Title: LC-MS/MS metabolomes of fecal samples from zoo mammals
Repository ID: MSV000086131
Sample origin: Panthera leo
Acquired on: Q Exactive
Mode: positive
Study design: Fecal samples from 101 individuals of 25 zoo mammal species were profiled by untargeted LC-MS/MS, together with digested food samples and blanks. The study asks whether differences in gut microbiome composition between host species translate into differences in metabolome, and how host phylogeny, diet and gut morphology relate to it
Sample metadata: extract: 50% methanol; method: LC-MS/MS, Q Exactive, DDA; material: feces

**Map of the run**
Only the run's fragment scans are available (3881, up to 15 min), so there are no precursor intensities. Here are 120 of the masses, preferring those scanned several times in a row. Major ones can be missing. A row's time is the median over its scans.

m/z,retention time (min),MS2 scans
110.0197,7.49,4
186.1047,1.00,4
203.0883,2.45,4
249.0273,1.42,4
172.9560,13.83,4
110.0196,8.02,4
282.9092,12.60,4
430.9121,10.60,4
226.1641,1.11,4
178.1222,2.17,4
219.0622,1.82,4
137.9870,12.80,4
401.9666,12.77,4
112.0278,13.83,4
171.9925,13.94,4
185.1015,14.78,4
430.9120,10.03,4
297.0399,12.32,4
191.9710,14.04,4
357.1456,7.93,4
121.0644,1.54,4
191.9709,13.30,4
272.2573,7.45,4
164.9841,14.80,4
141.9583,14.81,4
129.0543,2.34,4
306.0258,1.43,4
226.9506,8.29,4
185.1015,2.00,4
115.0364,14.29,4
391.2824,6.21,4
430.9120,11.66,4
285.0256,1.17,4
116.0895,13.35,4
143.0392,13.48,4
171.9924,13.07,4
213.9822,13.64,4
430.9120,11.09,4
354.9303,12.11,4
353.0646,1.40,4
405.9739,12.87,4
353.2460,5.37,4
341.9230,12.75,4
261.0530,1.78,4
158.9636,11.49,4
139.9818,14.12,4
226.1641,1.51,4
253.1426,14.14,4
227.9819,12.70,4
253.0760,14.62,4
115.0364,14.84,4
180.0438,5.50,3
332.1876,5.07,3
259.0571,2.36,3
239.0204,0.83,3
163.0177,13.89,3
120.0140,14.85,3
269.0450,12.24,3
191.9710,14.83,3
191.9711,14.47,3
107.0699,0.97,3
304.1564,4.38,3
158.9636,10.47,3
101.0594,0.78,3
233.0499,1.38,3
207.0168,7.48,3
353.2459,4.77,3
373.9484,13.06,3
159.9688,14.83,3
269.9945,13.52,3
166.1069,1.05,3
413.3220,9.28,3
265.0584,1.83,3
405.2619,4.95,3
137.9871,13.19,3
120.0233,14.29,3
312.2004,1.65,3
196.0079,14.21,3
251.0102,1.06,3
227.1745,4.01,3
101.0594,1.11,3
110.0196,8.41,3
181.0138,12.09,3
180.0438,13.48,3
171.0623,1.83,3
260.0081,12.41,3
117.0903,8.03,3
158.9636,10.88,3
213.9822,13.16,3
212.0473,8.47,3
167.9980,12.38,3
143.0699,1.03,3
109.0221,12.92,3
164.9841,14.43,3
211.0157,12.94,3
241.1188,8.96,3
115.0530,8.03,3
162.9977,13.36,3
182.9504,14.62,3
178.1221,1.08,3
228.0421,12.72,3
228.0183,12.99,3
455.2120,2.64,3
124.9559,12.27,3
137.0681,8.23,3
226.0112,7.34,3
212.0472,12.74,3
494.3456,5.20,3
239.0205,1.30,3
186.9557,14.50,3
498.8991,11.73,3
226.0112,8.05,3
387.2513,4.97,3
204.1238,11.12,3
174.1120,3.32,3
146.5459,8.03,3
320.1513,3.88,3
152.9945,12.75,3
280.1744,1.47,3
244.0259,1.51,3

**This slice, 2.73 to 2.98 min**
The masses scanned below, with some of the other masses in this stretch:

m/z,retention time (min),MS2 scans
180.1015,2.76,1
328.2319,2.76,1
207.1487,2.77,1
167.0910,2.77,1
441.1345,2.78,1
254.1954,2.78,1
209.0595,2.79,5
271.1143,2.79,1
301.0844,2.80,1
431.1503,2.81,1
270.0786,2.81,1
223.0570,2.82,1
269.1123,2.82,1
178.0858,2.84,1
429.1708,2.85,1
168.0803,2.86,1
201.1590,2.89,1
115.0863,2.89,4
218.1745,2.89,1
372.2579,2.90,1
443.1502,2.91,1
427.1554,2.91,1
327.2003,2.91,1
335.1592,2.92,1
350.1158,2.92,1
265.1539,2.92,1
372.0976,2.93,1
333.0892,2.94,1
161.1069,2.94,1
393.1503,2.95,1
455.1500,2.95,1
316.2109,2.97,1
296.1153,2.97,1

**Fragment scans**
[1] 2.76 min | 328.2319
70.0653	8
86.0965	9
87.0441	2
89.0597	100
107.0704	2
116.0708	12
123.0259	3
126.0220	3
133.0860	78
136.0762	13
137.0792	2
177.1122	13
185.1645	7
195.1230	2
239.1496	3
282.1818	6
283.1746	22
C14H34NO7+; most likely C14H30O7 as [M+NH4]+. No structure assigned. Likely class: Organooxygen compounds.
Chance of each structure for C14H30O7 [M+NH4]+: CCOCCOCCOCCOCCOCCOCCO, p=48%; CCC(O)COCCOCCOCCOCCOCCO, p=3%; other, p=49%
Peak assignments: 89.0597 C4H9O2+; 133.0860 C6H13O3+; 177.1122 C8H17O4+; 283.1746 C12H27O7+ (loss of C2H7N)

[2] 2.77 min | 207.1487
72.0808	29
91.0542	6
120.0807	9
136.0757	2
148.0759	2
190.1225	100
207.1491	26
C12H19N2O+; most likely C12H18N2O as [M+H]+. No structure assigned. Likely class: Benzene and substituted derivatives.
Chance of each structure for C12H18N2O [M+H]+: N-(4-aminobutyl)-2-phenylacetamide, NCCCCNC(=O)Cc1ccccc1 (in silico), p=22%; other, p=78%
Peak assignments: 72.0808 C4H10N+ (loss of C8H9NO); 91.0542 C7H7+ (loss of C5H12N2O); 120.0807 C8H10N+ (loss of C4H9NO); 190.1225 C12H16NO+ (loss of NH3); 207.1491 C12H19N2O+ (precursor)

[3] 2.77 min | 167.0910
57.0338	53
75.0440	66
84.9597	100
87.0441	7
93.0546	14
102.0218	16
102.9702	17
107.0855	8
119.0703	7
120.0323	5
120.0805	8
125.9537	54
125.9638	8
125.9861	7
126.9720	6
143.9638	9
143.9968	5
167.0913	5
C6H15O5+; most likely C6H14O5 as [M+H]+. No structure assigned. Some main peaks are unassigned, so the spectrum may be mixed.

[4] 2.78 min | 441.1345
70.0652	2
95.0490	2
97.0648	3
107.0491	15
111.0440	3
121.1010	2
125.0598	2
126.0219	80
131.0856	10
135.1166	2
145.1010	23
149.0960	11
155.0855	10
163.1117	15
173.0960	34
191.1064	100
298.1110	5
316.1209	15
By mass alone: 163.1117 C11H15O+, 155.0855 C12H11+, 149.0960 C10H13O+, 145.1010 C11H13+, 131.0856 C10H11+, 107.0491 C7H7O+. Ranked ion formulas (unconfirmed): C16H29N2O8S2+ 0.13.

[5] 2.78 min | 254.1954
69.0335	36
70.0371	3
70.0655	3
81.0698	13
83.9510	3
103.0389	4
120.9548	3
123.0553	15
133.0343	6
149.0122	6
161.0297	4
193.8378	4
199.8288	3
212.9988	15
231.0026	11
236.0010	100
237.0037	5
By mass alone: 81.0698 C6H9+.

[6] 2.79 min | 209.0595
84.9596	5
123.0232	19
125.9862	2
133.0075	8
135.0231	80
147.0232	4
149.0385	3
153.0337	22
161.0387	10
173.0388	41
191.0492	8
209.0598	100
Tentative composition C14H9O2+. A better scan would help confirm this.

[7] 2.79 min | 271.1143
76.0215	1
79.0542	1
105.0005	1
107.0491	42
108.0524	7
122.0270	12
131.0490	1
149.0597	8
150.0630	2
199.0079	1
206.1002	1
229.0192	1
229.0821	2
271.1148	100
C11H20NaO6+; most likely C11H20O6 as [M+Na]+. No structure assigned. A better scan would help confirm this.
Peak assignments: 107.0491 C7H7O+; 149.0597 C9H9O2+; 271.1148 C11H20NaO6+ (precursor)

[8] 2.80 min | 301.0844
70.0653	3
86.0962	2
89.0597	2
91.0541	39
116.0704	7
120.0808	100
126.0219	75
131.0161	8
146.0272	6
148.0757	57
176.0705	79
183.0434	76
C12H17N2O5S+; most likely C12H16N2O5S as [M+H]+. No structure assigned. Likely class: Carboxylic acids and derivatives.
Chance of each structure for C12H16N2O5S [M+H]+: O=C(CNC(=O)Cc1ccccc1)NCCS(=O)(=O)O (in silico), p=21%; other, p=79%
Peak assignments: 91.0541 C7H7+; 116.0704 C5H10NO2+ (loss of C7H7NO3S); 120.0808 C8H10N+ (loss of C4H7NO5S); 126.0219 C2H8NO3S+ (loss of C10H9NO2); 131.0161 C5H7O2S+ (loss of C7H10N2O3); 146.0272 C5H8NO2S+ (loss of C7H9NO3); 148.0757 C9H10NO+ (loss of C3H7NO4S); 176.0705 C10H10NO2+ (loss of C2H7NO3S); 183.0434 C4H11N2O4S+ (loss of C8H6O)

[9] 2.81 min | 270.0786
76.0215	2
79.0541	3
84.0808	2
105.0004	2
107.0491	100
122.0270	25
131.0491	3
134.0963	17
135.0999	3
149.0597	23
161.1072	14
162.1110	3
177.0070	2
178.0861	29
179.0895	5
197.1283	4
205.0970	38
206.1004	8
C12H16NO4S+; most likely C12H15NO4S as [M+H]+. No structure assigned. Likely class: Carboxylic acids and derivatives.
Chance of each structure for C12H15NO4S [M+H]+: NC(CSC(CC(=O)O)c1ccccc1)C(=O)O (in silico), p=21%; other, p=79%
Peak assignments: 107.0491 C7H7O+ (loss of C5H9NO3S); 122.0270 C3H8NO2S+ (loss of C9H8O2); 134.0963 C9H12N+ (loss of C3H4O4S); 149.0597 C9H9O2+ (loss of C3H7NO2S); 178.0861 C10H12NO2+ (loss of C2H4O2S)

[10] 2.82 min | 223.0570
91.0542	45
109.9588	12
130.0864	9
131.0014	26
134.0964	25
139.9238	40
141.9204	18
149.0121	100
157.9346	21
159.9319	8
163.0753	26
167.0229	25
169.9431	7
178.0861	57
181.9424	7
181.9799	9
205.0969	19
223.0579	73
Tentative composition C9H12NaO5+. This ion alone may not settle the call. Some main peaks are unassigned, so the spectrum may be mixed.

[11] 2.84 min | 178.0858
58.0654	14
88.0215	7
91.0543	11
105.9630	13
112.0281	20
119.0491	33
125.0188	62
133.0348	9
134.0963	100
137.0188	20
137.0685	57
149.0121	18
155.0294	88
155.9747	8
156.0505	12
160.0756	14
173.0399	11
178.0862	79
C10H12NO2+; most likely C10H11NO2 as [M+H]+. No structure assigned.

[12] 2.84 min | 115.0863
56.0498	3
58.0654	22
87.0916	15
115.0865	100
C5H11N2O+; most likely C5H10N2O as [M+H]+. No structure assigned.
Chance of each structure for C5H10N2O [M+H]+: 1,3-Dimethyl-2-imidazolidinone, CN1CCN(C)C1=O, p=34%; 1-methylpiperazin-2-one, CN1CCNCC1=O, p=7%; other, p=59%
Peak assignments: 56.0498 C3H6N+ (loss of C2H5NO); 58.0654 C3H8N+ (loss of C2H3NO); 87.0916 C4H11N2+ (loss of CO); 115.0865 C5H11N2O+ (precursor)

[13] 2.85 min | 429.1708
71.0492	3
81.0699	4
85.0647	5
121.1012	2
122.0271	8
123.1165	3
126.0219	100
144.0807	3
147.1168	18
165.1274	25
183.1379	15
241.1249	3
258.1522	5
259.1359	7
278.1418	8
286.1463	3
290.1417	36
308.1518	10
By mass alone: 165.1274 C11H17O+, 147.1168 C11H15+, 85.0647 C5H9O+. Ranked ion formulas (unconfirmed): C16H33N2O7S2+ 0.08.

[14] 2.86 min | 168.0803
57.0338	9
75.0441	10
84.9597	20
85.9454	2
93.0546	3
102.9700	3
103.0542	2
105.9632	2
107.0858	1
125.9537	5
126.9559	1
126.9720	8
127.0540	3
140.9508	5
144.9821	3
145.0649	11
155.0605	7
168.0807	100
By mass alone: 127.0540 C10H7+, 107.0858 C8H11+, 103.0542 C8H7+, 93.0546 C3H9O3+, 75.0441 C3H7O2+.

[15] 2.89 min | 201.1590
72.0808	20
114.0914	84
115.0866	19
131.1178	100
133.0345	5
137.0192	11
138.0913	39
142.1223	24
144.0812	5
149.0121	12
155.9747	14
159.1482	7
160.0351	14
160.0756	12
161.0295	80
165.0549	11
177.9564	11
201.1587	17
C10H21N2O2+; most likely C10H20N2O2 as [M+H]+. No structure assigned.
Peak assignments: 72.0808 C4H10N+ (loss of C6H11NO2); 114.0914 C6H12NO+ (loss of C4H9NO); 115.0866 C5H11N2O+ (loss of C5H10O); 131.1178 C6H15N2O+ (loss of C4H6O); 138.0913 C8H12NO+; 142.1223 C8H16NO+ (loss of C2H5NO); 159.1482 C8H19N2O+ (loss of C2H2O); 201.1587 C10H21N2O2+ (precursor)

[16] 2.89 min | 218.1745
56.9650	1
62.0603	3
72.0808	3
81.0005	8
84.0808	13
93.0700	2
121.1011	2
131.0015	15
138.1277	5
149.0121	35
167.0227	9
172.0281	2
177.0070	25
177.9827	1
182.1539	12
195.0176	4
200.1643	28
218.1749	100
The ion is C11H24NO3+.

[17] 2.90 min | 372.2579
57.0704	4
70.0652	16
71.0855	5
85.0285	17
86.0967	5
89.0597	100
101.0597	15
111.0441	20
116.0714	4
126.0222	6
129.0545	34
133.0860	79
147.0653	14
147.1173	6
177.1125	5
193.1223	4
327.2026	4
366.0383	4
C16H38NO8+; most likely C16H34O8 as [M+NH4]+. No structure assigned. Likely class: Organooxygen compounds. A better scan would help confirm this.
Peak assignments: 57.0704 C4H9+; 71.0855 C5H11+; 85.0285 C4H5O2+; 89.0597 C4H9O2+; 101.0597 C5H9O2+; 111.0441 C6H7O2+; 129.0545 C6H9O3+; 133.0860 C6H13O3+; 147.0653 C6H11O4+; 147.1173 C11H15+; 177.1125 C8H17O4+

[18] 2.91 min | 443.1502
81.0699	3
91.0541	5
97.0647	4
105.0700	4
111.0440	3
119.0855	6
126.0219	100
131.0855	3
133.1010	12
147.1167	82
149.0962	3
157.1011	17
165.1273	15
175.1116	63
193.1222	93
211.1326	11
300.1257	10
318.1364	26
By mass alone: 165.1273 C11H17O+, 157.1011 C12H13+, 147.1167 C11H15+, 133.1010 C10H13+, 119.0855 C9H11+, 91.0541 C7H7+.

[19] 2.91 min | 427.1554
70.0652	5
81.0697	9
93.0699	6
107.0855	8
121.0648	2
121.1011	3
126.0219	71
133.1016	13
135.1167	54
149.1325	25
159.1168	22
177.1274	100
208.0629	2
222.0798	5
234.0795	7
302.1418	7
By mass alone: 159.1168 C12H15+, 149.1325 C11H17+, 135.1167 C10H15+, 133.1016 C10H13+, 107.0855 C8H11+, 93.0699 C7H9+, 81.0697 C6H9+, 70.0652 C4H8N+.

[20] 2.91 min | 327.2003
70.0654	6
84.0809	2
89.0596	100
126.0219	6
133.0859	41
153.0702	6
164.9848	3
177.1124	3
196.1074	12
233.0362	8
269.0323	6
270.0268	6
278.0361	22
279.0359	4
[M+H]+ of C14H30O8: heptaethylene glycol, OCCOCCOCCOCCOCCOCCOCCO. A better scan would help confirm this.
Chance of each structure for C14H30O8 [M+H]+: heptaethylene glycol, OCCOCCOCCOCCOCCOCCOCCO, p=92%; other, p=8%
Peak assignments: 89.0596 C4H9O2+ (piece *CCOCCO); 133.0859 C6H13O3+ (piece *CCOCCOCCO); 153.0702 C12H9+

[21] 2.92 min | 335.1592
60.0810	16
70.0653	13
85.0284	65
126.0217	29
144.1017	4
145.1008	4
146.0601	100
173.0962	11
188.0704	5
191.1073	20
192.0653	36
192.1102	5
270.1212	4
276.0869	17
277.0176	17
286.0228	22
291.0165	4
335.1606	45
Tentative composition C17H23N2O5+.
Peak assignments: 60.0810 C3H10N+; 70.0653 C4H8N+; 85.0284 C4H5O2+; 144.1017 C7H14NO2+ (loss of C10H9NO3); 145.1008 C11H13+ (loss of C6H10N2O5); 146.0601 C9H8NO+ (loss of C8H15NO4); 173.0962 C12H13O+ (loss of C5H10N2O4); 188.0704 C11H10NO2+ (loss of C6H13NO3); 191.1073 C12H15O2+ (loss of C5H8N2O3); 192.0653 C10H10NO3+ (loss of C7H13NO2); 276.0869 C14H14NO5+ (loss of C3H9N); 335.1606 C17H23N2O5+ (precursor)

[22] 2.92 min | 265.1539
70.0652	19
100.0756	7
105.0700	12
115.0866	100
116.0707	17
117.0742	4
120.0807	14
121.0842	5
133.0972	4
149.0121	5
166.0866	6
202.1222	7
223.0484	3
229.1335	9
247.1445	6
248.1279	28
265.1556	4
The ion is C14H21N2O3+.
Peak assignments: 70.0652 C4H8N+ (loss of C10H13NO3); 100.0756 C5H10NO+ (loss of C9H11NO2); 105.0700 C8H9+ (loss of C6H12N2O3); 115.0866 C5H11N2O+ (loss of C9H10O2); 116.0707 C5H10NO2+ (loss of C9H11NO); 120.0807 C8H10N+ (loss of C6H11NO3); 166.0866 C9H12NO2+ (loss of C5H9NO); 202.1222 C13H16NO+ (loss of CH5NO2); 229.1335 C14H17N2O+ (loss of 2 H2O); 247.1445 C14H19N2O2+ (loss of H2O); 248.1279 C14H18NO3+ (loss of NH3); 265.1556 C14H21N2O3+ (precursor)

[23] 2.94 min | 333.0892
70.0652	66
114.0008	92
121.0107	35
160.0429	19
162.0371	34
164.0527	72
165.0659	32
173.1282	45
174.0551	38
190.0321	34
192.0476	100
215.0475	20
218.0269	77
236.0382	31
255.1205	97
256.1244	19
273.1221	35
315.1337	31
C16H17N2O4S+; most likely C16H16N2O4S as [M+H]+. No structure assigned.
Chance of each structure for C16H18N2O5S [M+H-H2O]+: CC1(C)SC2C(NC(=O)C(O)c3ccccc3)C(=O)N2C1C(=O)O, p=11%; other, p=89%
Peak assignments: 70.0652 C4H8N+; 114.0008 C4H4NOS+; 121.0107 C7H5S+; 160.0429 C6H10NO2S+ (loss of C10H7NO2); 162.0371 C9H8NS+ (loss of C7H9NO4); 164.0527 C9H10NS+ (loss of C7H7NO4); 165.0659 C8H9N2O2+ (loss of C8H8O2S); 174.0551 C10H8NO2+ (loss of C6H9NO2S); 190.0321 C10H8NOS+ (loss of C6H9NO3); 192.0476 C10H10NOS+ (loss of C6H7NO3); 215.0475 C8H11N2O3S+ (loss of C8H6O); 218.0269 C11H8NO2S+ (loss of C5H9NO2); 236.0382 C11H10NO3S+ (loss of C5H7NO)

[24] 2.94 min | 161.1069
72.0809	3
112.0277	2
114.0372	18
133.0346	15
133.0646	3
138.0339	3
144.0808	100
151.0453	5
[M+H]+ of C10H12N2, probably Tryptamine, NCCc1c[nH]c2ccccc12. Likely class: Indoles and derivatives.
Chance of each structure for C10H12N2 [M+H]+: Tryptamine, NCCc1c[nH]c2ccccc12, p=73%; other, p=27%
Peak assignments: 144.0808 C10H10N+ (loss of NH3)

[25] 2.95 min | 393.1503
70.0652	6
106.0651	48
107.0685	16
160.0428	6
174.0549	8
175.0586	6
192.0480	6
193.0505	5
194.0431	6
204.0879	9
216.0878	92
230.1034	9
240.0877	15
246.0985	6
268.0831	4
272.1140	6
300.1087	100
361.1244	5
Tentatively COC(=O)NC(C(=O)OC)C(O)Cc1c(C)nc2n(C)c3nc[nH]c3c(=O)n12 (C16H20N6O6, [M+H]+). A better scan would help confirm this.
Chance of each structure for C16H20N6O6 [M+H]+: COC(=O)NC(C(=O)OC)C(O)Cc1c(C)nc2n(C)c3nc[nH]c3c(=O)n12, p=61%; other, p=39%
Peak assignments: 70.0652 C4H8N+; 106.0651 C7H8N+; 174.0549 C10H8NO2+; 204.0879 C9H10N5O+ (loss of C7H11NO5); 216.0878 C10H10N5O+ (loss of C6H11NO5); 230.1034 C11H12N5O+ (loss of C5H9NO5); 240.0877 C12H10N5O+ (loss of C4H11NO5); 246.0985 C11H12N5O2+ (loss of C5H9NO4); 268.0831 C13H10N5O2+; 272.1140 C13H14N5O2+ (loss of C3H7NO4); 300.1087 C14H14N5O3+ (loss of C2H7NO3); 361.1244 C15H17N6O5+ (loss of CH4O)

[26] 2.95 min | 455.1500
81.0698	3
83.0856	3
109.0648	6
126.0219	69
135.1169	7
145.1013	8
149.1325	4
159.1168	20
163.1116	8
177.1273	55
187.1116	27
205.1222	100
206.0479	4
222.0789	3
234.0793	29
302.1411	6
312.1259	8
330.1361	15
C19H28NaO11+; most likely C19H28O11 as [M+Na]+. No structure assigned. A better scan would help confirm this.
Chance of each structure for C19H28O11 [M+Na]+: Cc1ccc(OC2OC(CO)C(O)C(O)C2OC2OC(CO)C(O)C(O)C2O)cc1 (in silico), p=9%; OCC1OC(OC2C(CO)OC(OCc3ccccc3)C(O)C2O)C(O)C(O)C1O, p=4%; other, p=87%
Peak assignments: 109.0648 C7H9O+; 135.1169 C10H15+; 145.1013 C11H13+; 159.1168 C12H15+; 163.1116 C11H15O+; 177.1273 C12H17O+; 187.1116 C13H15O+; 205.1222 C13H17O2+

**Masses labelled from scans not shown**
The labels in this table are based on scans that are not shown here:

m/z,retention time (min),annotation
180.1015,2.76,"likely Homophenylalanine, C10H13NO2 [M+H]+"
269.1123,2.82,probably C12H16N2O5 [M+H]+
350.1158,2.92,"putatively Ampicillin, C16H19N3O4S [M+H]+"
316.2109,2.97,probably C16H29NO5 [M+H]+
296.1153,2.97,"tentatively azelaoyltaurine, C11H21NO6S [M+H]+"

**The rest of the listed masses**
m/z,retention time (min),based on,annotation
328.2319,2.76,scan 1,probably C14H30O7 [M+NH4]+
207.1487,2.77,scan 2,probably C12H18N2O [M+H]+
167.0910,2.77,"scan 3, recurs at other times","probably C6H14O5 [M+H]+ (the spectrum may be mixed) (perhaps background, or a peak's tail)"
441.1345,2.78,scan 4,unlabelled
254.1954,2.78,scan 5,unlabelled
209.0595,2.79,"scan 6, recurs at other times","tentatively C14H9O2+ (perhaps background, or a peak's tail)"
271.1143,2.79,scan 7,probably C11H20O6 [M+Na]+
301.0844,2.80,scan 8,probably C12H16N2O5S [M+H]+
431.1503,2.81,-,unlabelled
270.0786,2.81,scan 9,probably C12H15NO4S [M+H]+
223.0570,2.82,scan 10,tentatively C9H12NaO5+ (the spectrum may be mixed)
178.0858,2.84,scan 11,probably C10H11NO2 [M+H]+
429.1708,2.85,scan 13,unlabelled
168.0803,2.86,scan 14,unlabelled
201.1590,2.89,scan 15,probably C10H20N2O2 [M+H]+
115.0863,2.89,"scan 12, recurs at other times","probably C5H10N2O [M+H]+ (perhaps background, or a peak's tail)"
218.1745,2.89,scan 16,probably C11H24NO3+
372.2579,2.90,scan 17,probably C16H34O8 [M+NH4]+
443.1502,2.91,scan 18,unlabelled
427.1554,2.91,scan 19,unlabelled
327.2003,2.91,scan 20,"likely heptaethylene glycol, C14H30O8 [M+H]+, usually a lab contaminant"
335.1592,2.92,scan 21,tentatively C17H23N2O5+
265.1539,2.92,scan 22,C14H21N2O3+
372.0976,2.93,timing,probably [M+Na]+ of the molecule that gives 350.1158 (putatively Ampicillin)
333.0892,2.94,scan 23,probably C16H16N2O4S [M+H]+
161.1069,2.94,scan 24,"likely Tryptamine, C10H12N2 [M+H]+"
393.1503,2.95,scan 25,"tentatively COC(=O)NC(C(=O)OC)C(O)Cc1c(C)nc2n(C)c3nc[nH]c3c(=O)n12, C16H20N6O6 [M+H]+"
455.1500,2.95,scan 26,probably C19H28O11 [M+Na]+

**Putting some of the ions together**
- At 2.92 min, 2 masses probably come from one molecule, putatively Ampicillin (C16H19N3O4S): 350.1158 [M+H]+ and 372.0976 [M+Na]+.